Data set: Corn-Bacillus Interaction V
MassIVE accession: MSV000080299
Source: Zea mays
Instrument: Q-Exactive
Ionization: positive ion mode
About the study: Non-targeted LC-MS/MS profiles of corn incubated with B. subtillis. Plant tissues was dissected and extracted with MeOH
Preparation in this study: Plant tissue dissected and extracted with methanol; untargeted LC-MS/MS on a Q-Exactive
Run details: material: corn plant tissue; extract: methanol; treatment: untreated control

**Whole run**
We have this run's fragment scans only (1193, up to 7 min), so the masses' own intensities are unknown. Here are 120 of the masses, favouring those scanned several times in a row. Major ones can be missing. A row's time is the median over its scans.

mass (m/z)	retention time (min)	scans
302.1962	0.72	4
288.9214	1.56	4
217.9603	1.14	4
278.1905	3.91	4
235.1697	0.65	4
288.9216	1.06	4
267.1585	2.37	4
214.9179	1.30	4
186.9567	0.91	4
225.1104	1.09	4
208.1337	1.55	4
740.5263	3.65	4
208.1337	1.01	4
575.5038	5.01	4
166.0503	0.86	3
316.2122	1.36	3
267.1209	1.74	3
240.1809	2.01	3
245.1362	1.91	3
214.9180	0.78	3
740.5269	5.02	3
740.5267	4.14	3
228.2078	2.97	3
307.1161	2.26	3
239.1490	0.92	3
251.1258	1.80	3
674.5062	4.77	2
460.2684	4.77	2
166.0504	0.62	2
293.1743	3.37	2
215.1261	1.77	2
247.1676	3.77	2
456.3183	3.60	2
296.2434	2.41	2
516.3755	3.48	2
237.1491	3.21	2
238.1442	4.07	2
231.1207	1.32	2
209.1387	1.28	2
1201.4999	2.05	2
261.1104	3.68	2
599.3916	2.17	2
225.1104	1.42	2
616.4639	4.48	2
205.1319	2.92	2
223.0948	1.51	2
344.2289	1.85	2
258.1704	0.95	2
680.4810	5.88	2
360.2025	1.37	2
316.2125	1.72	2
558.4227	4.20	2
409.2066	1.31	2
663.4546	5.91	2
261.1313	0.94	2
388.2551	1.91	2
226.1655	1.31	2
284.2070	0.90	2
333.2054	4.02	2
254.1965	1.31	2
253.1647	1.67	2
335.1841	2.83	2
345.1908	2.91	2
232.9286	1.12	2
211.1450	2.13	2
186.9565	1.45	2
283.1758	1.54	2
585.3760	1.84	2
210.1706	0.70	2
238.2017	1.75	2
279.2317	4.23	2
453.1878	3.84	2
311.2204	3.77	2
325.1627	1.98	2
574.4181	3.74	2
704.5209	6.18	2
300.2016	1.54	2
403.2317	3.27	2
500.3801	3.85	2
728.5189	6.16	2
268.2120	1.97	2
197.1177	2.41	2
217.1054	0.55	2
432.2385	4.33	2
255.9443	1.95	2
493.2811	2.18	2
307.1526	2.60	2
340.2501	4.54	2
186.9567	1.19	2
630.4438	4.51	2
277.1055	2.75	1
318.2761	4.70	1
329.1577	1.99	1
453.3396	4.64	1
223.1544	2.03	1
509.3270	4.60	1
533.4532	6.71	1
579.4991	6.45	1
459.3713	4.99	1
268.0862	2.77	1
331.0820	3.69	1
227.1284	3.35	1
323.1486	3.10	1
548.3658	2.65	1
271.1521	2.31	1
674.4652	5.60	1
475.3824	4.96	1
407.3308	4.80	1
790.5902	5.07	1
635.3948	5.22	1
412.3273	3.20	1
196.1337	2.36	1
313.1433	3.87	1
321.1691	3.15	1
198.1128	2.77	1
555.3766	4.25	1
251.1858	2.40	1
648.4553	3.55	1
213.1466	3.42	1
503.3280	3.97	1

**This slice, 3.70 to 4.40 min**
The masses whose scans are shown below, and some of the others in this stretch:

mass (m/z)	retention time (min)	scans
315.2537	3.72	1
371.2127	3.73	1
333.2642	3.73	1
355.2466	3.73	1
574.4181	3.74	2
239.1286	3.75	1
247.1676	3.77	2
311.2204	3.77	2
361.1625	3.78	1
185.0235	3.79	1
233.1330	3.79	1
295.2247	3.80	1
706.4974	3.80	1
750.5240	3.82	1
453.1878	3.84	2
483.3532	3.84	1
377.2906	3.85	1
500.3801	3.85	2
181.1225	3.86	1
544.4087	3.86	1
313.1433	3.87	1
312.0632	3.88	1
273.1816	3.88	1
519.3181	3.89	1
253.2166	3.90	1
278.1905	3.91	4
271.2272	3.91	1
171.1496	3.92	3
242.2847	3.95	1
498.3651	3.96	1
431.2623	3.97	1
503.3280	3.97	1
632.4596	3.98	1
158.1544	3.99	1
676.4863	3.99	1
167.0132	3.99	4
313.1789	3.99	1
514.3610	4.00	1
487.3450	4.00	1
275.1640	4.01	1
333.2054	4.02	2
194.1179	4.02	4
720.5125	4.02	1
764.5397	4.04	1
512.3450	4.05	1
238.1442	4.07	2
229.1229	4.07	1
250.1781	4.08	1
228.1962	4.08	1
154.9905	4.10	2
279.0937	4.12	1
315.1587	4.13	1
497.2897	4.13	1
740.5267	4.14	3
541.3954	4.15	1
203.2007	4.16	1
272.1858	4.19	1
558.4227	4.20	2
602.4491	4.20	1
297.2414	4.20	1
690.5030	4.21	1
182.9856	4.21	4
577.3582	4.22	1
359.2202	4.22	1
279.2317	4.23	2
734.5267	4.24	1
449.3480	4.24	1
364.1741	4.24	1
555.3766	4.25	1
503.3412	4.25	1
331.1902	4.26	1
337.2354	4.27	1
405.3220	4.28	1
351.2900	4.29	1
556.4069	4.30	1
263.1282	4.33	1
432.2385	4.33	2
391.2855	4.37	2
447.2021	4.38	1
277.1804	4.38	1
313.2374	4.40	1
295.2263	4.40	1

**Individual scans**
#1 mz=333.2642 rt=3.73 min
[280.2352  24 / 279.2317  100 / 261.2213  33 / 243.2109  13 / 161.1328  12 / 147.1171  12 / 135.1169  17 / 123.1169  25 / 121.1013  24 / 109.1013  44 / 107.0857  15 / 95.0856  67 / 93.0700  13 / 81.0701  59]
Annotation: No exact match. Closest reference: 13,14-dihydro Prostaglandin F1-alpha, CCCCCC(O)CCC1C(O)CC(O)C1CCCCCCC(=O)O ([M+H]+ 359.2792), shifted by -26.0157 (-C2H2). (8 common, 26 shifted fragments) So [M+H]+ of C18H36O5. Reads as C2H2 fewer. The link is tentative.
Peak formulas, by exact mass: 279.2317 C18H31O2+ (3 H2O lost); 261.2213 C18H29O+; 243.2109 C18H27+; 161.1328 C12H17+; 147.1171 C11H15+; 135.1169 C10H15+; 123.1169 C9H15+; 121.1013 C9H13+; 109.1013 C8H13+; 107.0857 C8H11+; 95.0856 C7H11+; 93.0700 C7H9+; 81.0701 C6H9+

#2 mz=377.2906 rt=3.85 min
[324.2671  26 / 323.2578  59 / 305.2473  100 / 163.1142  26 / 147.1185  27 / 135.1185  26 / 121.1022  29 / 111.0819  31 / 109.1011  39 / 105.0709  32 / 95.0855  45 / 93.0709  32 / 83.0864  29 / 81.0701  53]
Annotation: Composition C20H41O6+; not identified further. (p = 1.00). Class: Fatty Acyls.
Peak formulas, by exact mass: 323.2578 C20H35O3+ (3 H2O lost); 305.2473 C20H33O2+; 121.1022 C9H13+; 109.1011 C8H13+; 105.0709 C8H9+; 95.0855 C7H11+; 93.0709 C7H9+; 83.0864 C6H11+; 81.0701 C6H9+

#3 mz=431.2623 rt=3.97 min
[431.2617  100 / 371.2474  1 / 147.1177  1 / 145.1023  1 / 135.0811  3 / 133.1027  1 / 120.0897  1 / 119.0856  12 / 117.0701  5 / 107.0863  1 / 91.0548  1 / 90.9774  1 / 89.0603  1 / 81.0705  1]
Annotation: Likely formula C20H40O8 ([M+Na]+, ion C20H40NaO8+). This ion alone may not settle the call. (p = 0.73).
Peak formulas, by exact mass: 431.2617 C20H40NaO8+ precursor; 147.1177 C11H15+; 145.1023 C11H13+; 135.0811 C9H11O+; 119.0856 C9H11+; 117.0701 C9H9+; 107.0863 C8H11+; 91.0548 C7H7+; 89.0603 C4H9O2+; 81.0705 C6H9+

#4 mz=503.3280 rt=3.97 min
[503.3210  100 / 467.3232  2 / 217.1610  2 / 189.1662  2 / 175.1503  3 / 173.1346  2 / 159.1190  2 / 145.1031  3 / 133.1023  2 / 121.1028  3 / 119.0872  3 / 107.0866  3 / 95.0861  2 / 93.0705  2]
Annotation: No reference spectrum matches. No confident formula. By mass alone: 133.1023 C10H13+, 107.0866 C8H11+, 95.0861 C7H11+, 93.0705 C7H9+.

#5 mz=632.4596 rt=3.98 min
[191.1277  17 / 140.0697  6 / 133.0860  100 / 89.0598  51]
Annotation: Likely formula C30H62O12 ([M+NH4]+, ion C30H66NO12+). (p = 0.90). Class: Organooxygen compounds.
Peak formulas, by exact mass: 191.1277 C9H19O4+; 133.0860 C6H13O3+; 89.0598 C4H9O2+
Structure candidates for C30H62O12 [M+NH4]+, most likely first: CC(CO)OCC(C)OCC(C)OCC(C)OCC(C)OCC(C)OCC(C)OCC(C)OCCOCCOCCO (in silico) 0.10; other 0.90

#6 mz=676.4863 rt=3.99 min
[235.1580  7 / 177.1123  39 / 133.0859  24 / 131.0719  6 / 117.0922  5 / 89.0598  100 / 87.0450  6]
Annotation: [M+NH4]+ of C32H66O13; best candidate, uncertain: CCCCCCCCOCCOCCOCCOCCOCCOCCOCCOCCOCCOCCOCCOCCO. (p = 0.68). Class: Organooxygen compounds.
Peak formulas, by exact mass: 177.1123 C8H17O4+; 133.0859 C6H13O3+; 117.0922 C6H13O2+; 89.0598 C4H9O2+; 87.0450 C4H7O2+
Structure candidates for C32H66O13 [M+NH4]+, most likely first: CCCCCCCCOCCOCCOCCOCCOCCOCCOCCOCCOCCOCCOCCOCCO 0.68; other 0.32

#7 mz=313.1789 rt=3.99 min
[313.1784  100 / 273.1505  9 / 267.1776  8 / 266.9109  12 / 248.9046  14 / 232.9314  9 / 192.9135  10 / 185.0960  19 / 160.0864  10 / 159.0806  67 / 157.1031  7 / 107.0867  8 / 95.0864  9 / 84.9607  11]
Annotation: Tentative composition C20H25O3+. (p = 0.68).
Peak formulas, by exact mass: 313.1784 C20H25O3+ precursor; 273.1505 C17H21O3+ (C3H4 lost); 185.0960 C13H13O+ (C7H12O2 lost); 159.0806 C11H11O+ (C9H14O2 lost); 107.0867 C8H11+; 95.0864 C7H11+

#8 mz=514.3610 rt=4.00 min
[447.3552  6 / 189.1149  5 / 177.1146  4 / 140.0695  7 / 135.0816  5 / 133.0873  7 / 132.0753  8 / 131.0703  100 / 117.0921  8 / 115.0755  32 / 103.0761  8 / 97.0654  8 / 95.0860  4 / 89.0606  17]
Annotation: Tentative composition C24H52NO10+. (p = 0.51).
Peak formulas, by exact mass: 135.0816 C9H11O+; 131.0703 C6H11O3+; 117.0921 C6H13O2+; 115.0755 C6H11O2+; 103.0761 C5H11O2+; 97.0654 C6H9O+; 95.0860 C7H11+; 89.0606 C4H9O2+
Structure candidates for C24H48O10 [M+NH4]+, most likely first: CCCCCCOCCOCCOCCOCCOCCOCCOCCOCCC(=O)OC 0.31; C=COCCOCCOCCOCCOCCOCCOCCOCCOCCOCCCC 0.10; CCCCCCOCCOCCOCCOCCOCCOCCOCCOCCOC(C)=O 0.03; other 0.56

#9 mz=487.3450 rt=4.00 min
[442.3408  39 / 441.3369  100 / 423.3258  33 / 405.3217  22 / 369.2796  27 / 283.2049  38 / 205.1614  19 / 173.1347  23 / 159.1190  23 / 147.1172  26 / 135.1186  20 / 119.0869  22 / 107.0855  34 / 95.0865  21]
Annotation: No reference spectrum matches. No confident formula. Precursor loses CH2O2 to 441.3369. By mass alone: 147.1172 C11H15+, 107.0855 C8H11+, 95.0865 C7H11+.

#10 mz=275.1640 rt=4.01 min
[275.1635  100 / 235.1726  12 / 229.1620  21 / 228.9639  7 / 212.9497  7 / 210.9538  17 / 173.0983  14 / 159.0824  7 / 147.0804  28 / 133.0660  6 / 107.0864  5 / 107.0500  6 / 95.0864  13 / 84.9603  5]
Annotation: Tentative composition C17H23O3+.

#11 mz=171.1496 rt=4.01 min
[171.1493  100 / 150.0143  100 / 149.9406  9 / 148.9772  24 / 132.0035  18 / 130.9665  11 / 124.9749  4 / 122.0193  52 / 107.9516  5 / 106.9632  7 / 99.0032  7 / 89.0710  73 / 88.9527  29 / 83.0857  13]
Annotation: Tentative composition C9H19N2O+. The call may need more than this one scan. Much of the strong signal is not assigned to this ion.

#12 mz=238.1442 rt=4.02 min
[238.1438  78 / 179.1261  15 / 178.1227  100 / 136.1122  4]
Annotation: Likely formula C13H19NO3 ([M+H]+, ion C13H20NO3+). (p = 0.77).
Peak formulas, by exact mass: 238.1438 C13H20NO3+ precursor; 178.1227 C11H16NO+ (C2H4O2 lost); 136.1122 C9H14N+ (C4H6O3 lost)

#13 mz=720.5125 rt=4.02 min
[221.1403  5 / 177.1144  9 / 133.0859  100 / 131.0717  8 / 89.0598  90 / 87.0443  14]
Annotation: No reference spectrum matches. No confident formula. By mass alone: 89.0598 C4H9O2+, 87.0443 C4H7O2+. Possible markers: 89.0598 (polyethylene glycol unit).

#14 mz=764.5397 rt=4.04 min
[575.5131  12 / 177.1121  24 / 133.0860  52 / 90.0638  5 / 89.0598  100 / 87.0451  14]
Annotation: Tentative composition C36H78NO15+. (p = 0.65). Class: Organooxygen compounds.
Peak formulas, by exact mass: 177.1121 C8H17O4+; 133.0860 C6H13O3+; 89.0598 C4H9O2+; 87.0451 C4H7O2+
Structure candidates for C36H74O15 [M+NH4]+, most likely first: CCCCCCCCOCCOCCOCCOCCOCCOCCOCCOCCOCCOCCOCCOCCOCCOCCO 0.43; other 0.57

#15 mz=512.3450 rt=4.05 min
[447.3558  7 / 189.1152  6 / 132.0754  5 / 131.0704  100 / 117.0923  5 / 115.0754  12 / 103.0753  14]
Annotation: Tentative composition C24H50NO10+. (p = 0.59).
Peak formulas, by exact mass: 131.0704 C6H11O3+; 115.0754 C6H11O2+; 103.0753 C5H11O2+

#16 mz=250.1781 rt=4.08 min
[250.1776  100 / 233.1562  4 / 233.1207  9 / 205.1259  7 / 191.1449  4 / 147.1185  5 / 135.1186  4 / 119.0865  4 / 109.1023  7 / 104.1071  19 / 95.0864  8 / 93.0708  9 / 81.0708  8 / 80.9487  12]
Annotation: Composition C13H25NNaO2+; not identified further. This ion alone may not settle the call.

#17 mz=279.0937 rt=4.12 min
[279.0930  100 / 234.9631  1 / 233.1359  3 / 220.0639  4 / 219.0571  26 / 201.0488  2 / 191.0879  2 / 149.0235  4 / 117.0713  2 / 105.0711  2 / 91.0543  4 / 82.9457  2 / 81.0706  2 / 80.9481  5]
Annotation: Tentative composition C18H16OP+.

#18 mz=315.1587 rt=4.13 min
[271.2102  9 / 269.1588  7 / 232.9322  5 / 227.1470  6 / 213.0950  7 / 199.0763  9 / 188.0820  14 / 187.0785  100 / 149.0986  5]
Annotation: Tentative composition C19H23O4+. Much of the strong signal is not assigned to this ion.

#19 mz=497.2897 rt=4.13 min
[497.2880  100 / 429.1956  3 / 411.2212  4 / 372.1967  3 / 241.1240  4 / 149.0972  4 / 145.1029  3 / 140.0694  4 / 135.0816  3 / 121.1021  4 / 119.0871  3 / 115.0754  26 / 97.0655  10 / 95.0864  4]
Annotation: Tentative composition C30H41O6+. This scan alone may not settle the call. (p = 0.69).
Peak formulas, by exact mass: 497.2880 C30H41O6+ precursor; 241.1240 C16H17O2+; 149.0972 C10H13O+; 135.0816 C9H11O+; 121.1021 C9H13+; 115.0754 C6H11O2+; 97.0655 C6H9O+; 95.0864 C7H11+

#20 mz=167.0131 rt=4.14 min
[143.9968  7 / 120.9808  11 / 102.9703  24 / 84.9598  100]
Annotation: Likely inorganic or metal-containing ion. (p = 0.80)

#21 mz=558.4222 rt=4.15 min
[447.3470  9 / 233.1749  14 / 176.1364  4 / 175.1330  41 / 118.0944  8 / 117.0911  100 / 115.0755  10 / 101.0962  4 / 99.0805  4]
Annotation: [M+NH4]+ of C27H56O10; best candidate, uncertain: PPG (9), CC(O)COC(C)COC(C)COC(C)COC(C)COC(C)COC(C)COC(C)COC(C)CO. (p = 0.67). Class: Organooxygen compounds.
Peak formulas, by exact mass: 233.1749 C12H25O4+; 175.1330 C9H19O3+; 117.0911 C6H13O2+; 115.0755 C6H11O2+; 101.0962 C6H13O+; 99.0805 C6H11O+
Structure candidates for C27H56O10 [M+NH4]+, most likely first: PPG (9), CC(O)COC(C)COC(C)COC(C)COC(C)COC(C)COC(C)COC(C)COC(C)CO 0.67; other 0.33

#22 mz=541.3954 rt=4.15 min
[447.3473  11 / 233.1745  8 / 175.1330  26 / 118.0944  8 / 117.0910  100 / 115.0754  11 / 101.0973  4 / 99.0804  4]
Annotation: Comes out with scan 21, and together they fit one molecule, C27H56O10, as [M+NH4]+ there and [M+H]+ here. [M+H]+ of C27H56O10; best candidate, uncertain: PPG (9), CC(O)COC(C)COC(C)COC(C)COC(C)COC(C)COC(C)COC(C)COC(C)CO. (p = 0.67).
Peak formulas, by exact mass: 233.1745 C12H25O4+; 175.1330 C9H19O3+; 117.0910 C6H13O2+; 115.0754 C6H11O2+; 101.0973 C6H13O+; 99.0804 C6H11O+
Structure candidates for C27H56O10 [M+H]+, most likely first: PPG (9), CC(O)COC(C)COC(C)COC(C)COC(C)COC(C)COC(C)COC(C)COC(C)CO 0.67; other 0.33

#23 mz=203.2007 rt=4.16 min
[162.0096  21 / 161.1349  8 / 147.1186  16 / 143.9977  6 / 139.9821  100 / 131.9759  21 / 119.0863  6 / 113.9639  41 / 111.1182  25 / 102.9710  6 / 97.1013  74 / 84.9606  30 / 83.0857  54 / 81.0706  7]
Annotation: Likely formula C12H26O2 ([M+H]+, ion C12H27O2+). Much of the strong signal is not assigned to this ion.

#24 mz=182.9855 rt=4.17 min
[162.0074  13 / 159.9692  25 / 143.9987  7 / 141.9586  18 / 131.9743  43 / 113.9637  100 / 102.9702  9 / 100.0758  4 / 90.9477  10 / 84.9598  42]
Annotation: Likely inorganic or metal-containing ion. (p = 0.80)

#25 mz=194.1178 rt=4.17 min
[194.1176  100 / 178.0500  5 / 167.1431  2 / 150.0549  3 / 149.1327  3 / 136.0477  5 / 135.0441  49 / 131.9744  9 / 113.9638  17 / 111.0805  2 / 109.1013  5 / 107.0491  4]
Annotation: Tentative composition C11H16NO2+. (p = 0.79).
Peak formulas, by exact mass: 194.1176 C11H16NO2+ precursor; 150.0549 C8H8NO2+ (C3H8 lost); 135.0441 C8H7O2+ (C3H9N lost); 111.0805 C7H11O+ (C4H5NO lost); 109.1013 C8H13+ (C3H3NO2 lost); 107.0491 C7H7O+ (C4H9NO lost)

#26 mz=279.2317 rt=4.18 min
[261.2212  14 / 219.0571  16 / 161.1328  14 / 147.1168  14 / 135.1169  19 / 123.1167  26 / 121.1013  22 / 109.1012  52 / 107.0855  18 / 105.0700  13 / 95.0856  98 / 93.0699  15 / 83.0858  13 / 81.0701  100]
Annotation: Likely the lipid FA 18:3 (C18H30O2, [M+H]+). (p = 0.81).
Peak formulas, by exact mass: 261.2212 C18H29O+ (H2O lost); 161.1328 C12H17+ (C6H14O2 lost); 147.1168 C11H15+ (C7H16O2 lost); 135.1169 C10H15+ (C8H16O2 lost); 123.1167 C9H15+ (C9H16O2 lost); 121.1013 C9H13+ (C9H18O2 lost); 109.1012 C8H13+ (C10H18O2 lost); 107.0855 C8H11+ (C10H20O2 lost); 105.0700 C8H9+ (C10H22O2 lost); 95.0856 C7H11+ (C11H20O2 lost); 93.0699 C7H9+ (C11H22O2 lost); 83.0858 C6H11+ (C12H20O2 lost); 81.0701 C6H9+ (C12H22O2 lost)

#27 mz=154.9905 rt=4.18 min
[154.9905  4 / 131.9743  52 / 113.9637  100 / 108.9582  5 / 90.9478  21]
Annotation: Probably not a sample metabolite as such: iron adduct ion, FeC4H7N2O+. (p = 0.92)

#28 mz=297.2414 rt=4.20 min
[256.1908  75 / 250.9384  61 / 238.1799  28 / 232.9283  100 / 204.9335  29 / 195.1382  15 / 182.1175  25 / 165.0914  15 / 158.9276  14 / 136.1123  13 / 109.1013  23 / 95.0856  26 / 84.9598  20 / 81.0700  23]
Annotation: Composition C18H33O3+; not identified further. This scan alone may not settle the call. Much of the strong signal is not assigned to this ion.

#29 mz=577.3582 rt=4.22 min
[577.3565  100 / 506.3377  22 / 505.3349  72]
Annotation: Tentative composition C27H54NaO11+. This scan alone may not settle the call. (p = 0.73).
Structure candidates for C27H54O11 [M+Na]+, most likely first: CCCCCCCCOCCOCCOCCOCCOCCOCCOCCOCCOCCC(=O)O 0.32; other 0.68

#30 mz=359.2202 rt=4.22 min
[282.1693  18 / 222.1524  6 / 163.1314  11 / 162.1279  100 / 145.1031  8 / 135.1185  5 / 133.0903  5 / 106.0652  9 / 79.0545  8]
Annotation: Composition C20H32NaO4+; not identified further. This ion alone may not settle the call. Much of the strong signal is not assigned to this ion.

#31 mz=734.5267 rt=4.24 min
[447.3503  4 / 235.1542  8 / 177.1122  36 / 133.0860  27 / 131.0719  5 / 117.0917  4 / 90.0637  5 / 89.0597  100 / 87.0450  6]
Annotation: Likely formula C35H72O14 ([M+NH4]+, ion C35H76NO14+). (p = 0.76).
Peak formulas, by exact mass: 235.1542 C11H23O5+; 177.1122 C8H17O4+; 133.0860 C6H13O3+; 117.0917 C6H13O2+; 89.0597 C4H9O2+; 87.0450 C4H7O2+
Structure candidates for C35H72O14 [M+NH4]+, most likely first: CC(CO)OCC(C)OCC(C)OCC(C)OCC(C)OCC(C)OCC(C)OCC(C)OCC(C)OCCOCCOCCOCCO (in silico) 0.14; CCCCCCCCCOCCOCCOCCOCCOCCOCCOCCOCCOCCOCCOCCOCCOCCO 0.05; other 0.81

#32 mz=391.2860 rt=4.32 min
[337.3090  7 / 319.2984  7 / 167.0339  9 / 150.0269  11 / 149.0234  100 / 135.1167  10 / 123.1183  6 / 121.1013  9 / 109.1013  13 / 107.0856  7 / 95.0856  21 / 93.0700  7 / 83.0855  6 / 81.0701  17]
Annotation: Likely formula C24H38O4 ([M+H]+, ion C24H39O4+). (p = 1.00). Class: Benzene and substituted derivatives.
Peak formulas, by exact mass: 319.2984 C22H39O+ (C2O3 lost); 167.0339 C8H7O4+; 149.0234 C8H5O3+; 135.1167 C10H15+; 121.1013 C9H13+; 109.1013 C8H13+; 107.0856 C8H11+; 95.0856 C7H11+; 93.0700 C7H9+; 83.0855 C6H11+; 81.0701 C6H9+
Structure candidates for C24H38O4 [M+H]+, most likely first: Dioctyl Phthalate, CCCCCCCCOC(=O)c1ccccc1C(=O)OCCCCCCCC 0.07; CCCCCCC(C)OC(=O)c1ccccc1C(=O)OC(C)CCCCCC 0.03; Diisooctyl phthalate, CC(C)CCCCCOC(=O)c1ccccc1C(=O)OCCCCCC(C)C 0.03; other 0.87

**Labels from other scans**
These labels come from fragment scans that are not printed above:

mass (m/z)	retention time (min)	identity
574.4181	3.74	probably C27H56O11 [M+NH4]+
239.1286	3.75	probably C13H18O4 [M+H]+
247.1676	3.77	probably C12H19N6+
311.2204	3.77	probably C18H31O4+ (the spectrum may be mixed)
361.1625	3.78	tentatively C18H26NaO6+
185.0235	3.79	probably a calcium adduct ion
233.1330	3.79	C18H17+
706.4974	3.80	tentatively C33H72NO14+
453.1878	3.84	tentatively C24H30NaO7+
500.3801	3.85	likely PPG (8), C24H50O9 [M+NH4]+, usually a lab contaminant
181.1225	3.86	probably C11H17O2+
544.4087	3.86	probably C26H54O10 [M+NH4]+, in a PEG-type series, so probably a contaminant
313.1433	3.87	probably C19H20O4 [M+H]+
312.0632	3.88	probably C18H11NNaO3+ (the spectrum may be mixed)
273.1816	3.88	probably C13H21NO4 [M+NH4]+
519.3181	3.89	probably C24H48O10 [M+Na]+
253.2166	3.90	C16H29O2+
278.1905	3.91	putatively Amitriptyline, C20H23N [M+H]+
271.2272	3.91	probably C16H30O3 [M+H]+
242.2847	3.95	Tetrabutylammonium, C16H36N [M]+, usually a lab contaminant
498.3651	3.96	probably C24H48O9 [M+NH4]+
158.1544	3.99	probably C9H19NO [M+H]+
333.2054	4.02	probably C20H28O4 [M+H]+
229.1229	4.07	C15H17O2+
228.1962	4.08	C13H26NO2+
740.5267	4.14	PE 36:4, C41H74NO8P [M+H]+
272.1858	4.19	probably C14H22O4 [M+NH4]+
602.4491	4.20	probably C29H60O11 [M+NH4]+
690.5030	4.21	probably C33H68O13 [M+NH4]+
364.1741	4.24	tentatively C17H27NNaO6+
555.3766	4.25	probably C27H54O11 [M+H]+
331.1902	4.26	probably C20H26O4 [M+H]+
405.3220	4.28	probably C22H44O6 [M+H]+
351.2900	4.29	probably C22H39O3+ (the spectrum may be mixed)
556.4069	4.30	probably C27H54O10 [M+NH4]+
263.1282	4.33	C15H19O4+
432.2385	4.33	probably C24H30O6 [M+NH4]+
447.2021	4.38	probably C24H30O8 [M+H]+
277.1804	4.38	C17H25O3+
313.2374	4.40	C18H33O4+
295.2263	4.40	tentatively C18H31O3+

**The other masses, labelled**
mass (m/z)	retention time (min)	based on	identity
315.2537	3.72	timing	probably [M+H-H2O]+ of the molecule that gives 333.2642 (C18H36O5)
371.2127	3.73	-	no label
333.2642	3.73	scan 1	probably C18H36O5 [M+H]+
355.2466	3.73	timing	probably [M+Na]+ of the molecule that gives 333.2642 (C18H36O5)
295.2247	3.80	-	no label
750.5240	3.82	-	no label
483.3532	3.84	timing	probably [M+H]+ of the molecule that gives 500.3801 (likely PPG (8)), usually a lab contaminant
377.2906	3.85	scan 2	C20H41O6+
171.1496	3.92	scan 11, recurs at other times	tentatively C9H19N2O+ (the spectrum may be mixed) (perhaps background, or a peak's tail)
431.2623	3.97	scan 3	probably C20H40O8 [M+Na]+
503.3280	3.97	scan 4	no label
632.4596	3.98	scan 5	probably C30H62O12 [M+NH4]+, in a PEG-type series, so probably a contaminant
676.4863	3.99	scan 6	tentatively CCCCCCCCOCCOCCOCCOCCOCCOCCOCCOCCOCCOCCOCCOCCO, C32H66O13 [M+NH4]+, usually a lab contaminant
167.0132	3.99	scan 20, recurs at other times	probably an inorganic or metal-containing ion (perhaps background, or a peak's tail)
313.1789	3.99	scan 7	tentatively C20H25O3+
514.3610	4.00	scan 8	tentatively C24H52NO10+
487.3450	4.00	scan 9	no label
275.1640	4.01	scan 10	tentatively C17H23O3+
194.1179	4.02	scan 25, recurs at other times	tentatively C11H16NO2+ (perhaps background, or a peak's tail)
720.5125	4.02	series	likely a PEG-type polymer or detergent, one of a series with steps of C2H4O
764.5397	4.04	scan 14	tentatively C36H78NO15+, in a PEG-type series, so probably a contaminant
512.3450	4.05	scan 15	tentatively C24H50NO10+
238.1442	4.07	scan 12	probably C13H19NO3 [M+H]+
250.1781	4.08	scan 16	probably C13H25NNaO2+
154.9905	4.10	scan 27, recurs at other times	probably an iron adduct ion (perhaps background, or a peak's tail)
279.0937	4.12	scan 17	tentatively C18H16OP+
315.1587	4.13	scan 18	tentatively C19H23O4+ (the spectrum may be mixed)
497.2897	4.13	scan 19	tentatively C30H41O6+
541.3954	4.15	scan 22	tentatively PPG (9), C27H56O10 [M+H]+, usually a lab contaminant
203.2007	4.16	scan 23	probably C12H26O2 [M+H]+ (the spectrum may be mixed)
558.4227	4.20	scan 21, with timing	probably [M+NH4]+ of the molecule that gives 541.3954 (tentatively PPG (9)), usually a lab contaminant
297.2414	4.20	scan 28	probably C18H33O3+ (the spectrum may be mixed)
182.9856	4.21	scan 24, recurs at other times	probably an inorganic or metal-containing ion (perhaps background, or a peak's tail)
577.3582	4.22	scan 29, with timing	probably [M+Na]+ of the molecule that gives 555.3766 (C27H54O11)
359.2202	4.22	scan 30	probably C20H32NaO4+ (the spectrum may be mixed)
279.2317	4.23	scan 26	likely FA 18:3, C18H30O2 [M+H]+
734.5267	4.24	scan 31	probably C35H72O14 [M+NH4]+
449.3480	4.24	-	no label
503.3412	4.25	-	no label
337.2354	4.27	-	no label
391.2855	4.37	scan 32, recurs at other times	probably C24H38O4 [M+H]+ (perhaps background, or a peak's tail)

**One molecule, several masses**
- At 3.73 min, 3 masses probably come from one molecule, C18H36O5: 333.2642 [M+H]+, 355.2466 [M+Na]+ and 315.2537 [M+H-H2O]+.
- At 3.85 min, 2 masses probably come from one molecule, likely PPG (8) (C24H50O9), usually a lab contaminant: 500.3801 [M+NH4]+ and 483.3532 [M+H]+.
- At 4.15 min, 2 masses probably come from one molecule, tentatively PPG (9) (C27H56O10), usually a lab contaminant: 541.3954 [M+H]+ and 558.4227 [M+NH4]+.
- At 4.25 min, 2 masses probably come from one molecule, C27H54O11: 555.3766 [M+H]+ and 577.3582 [M+Na]+.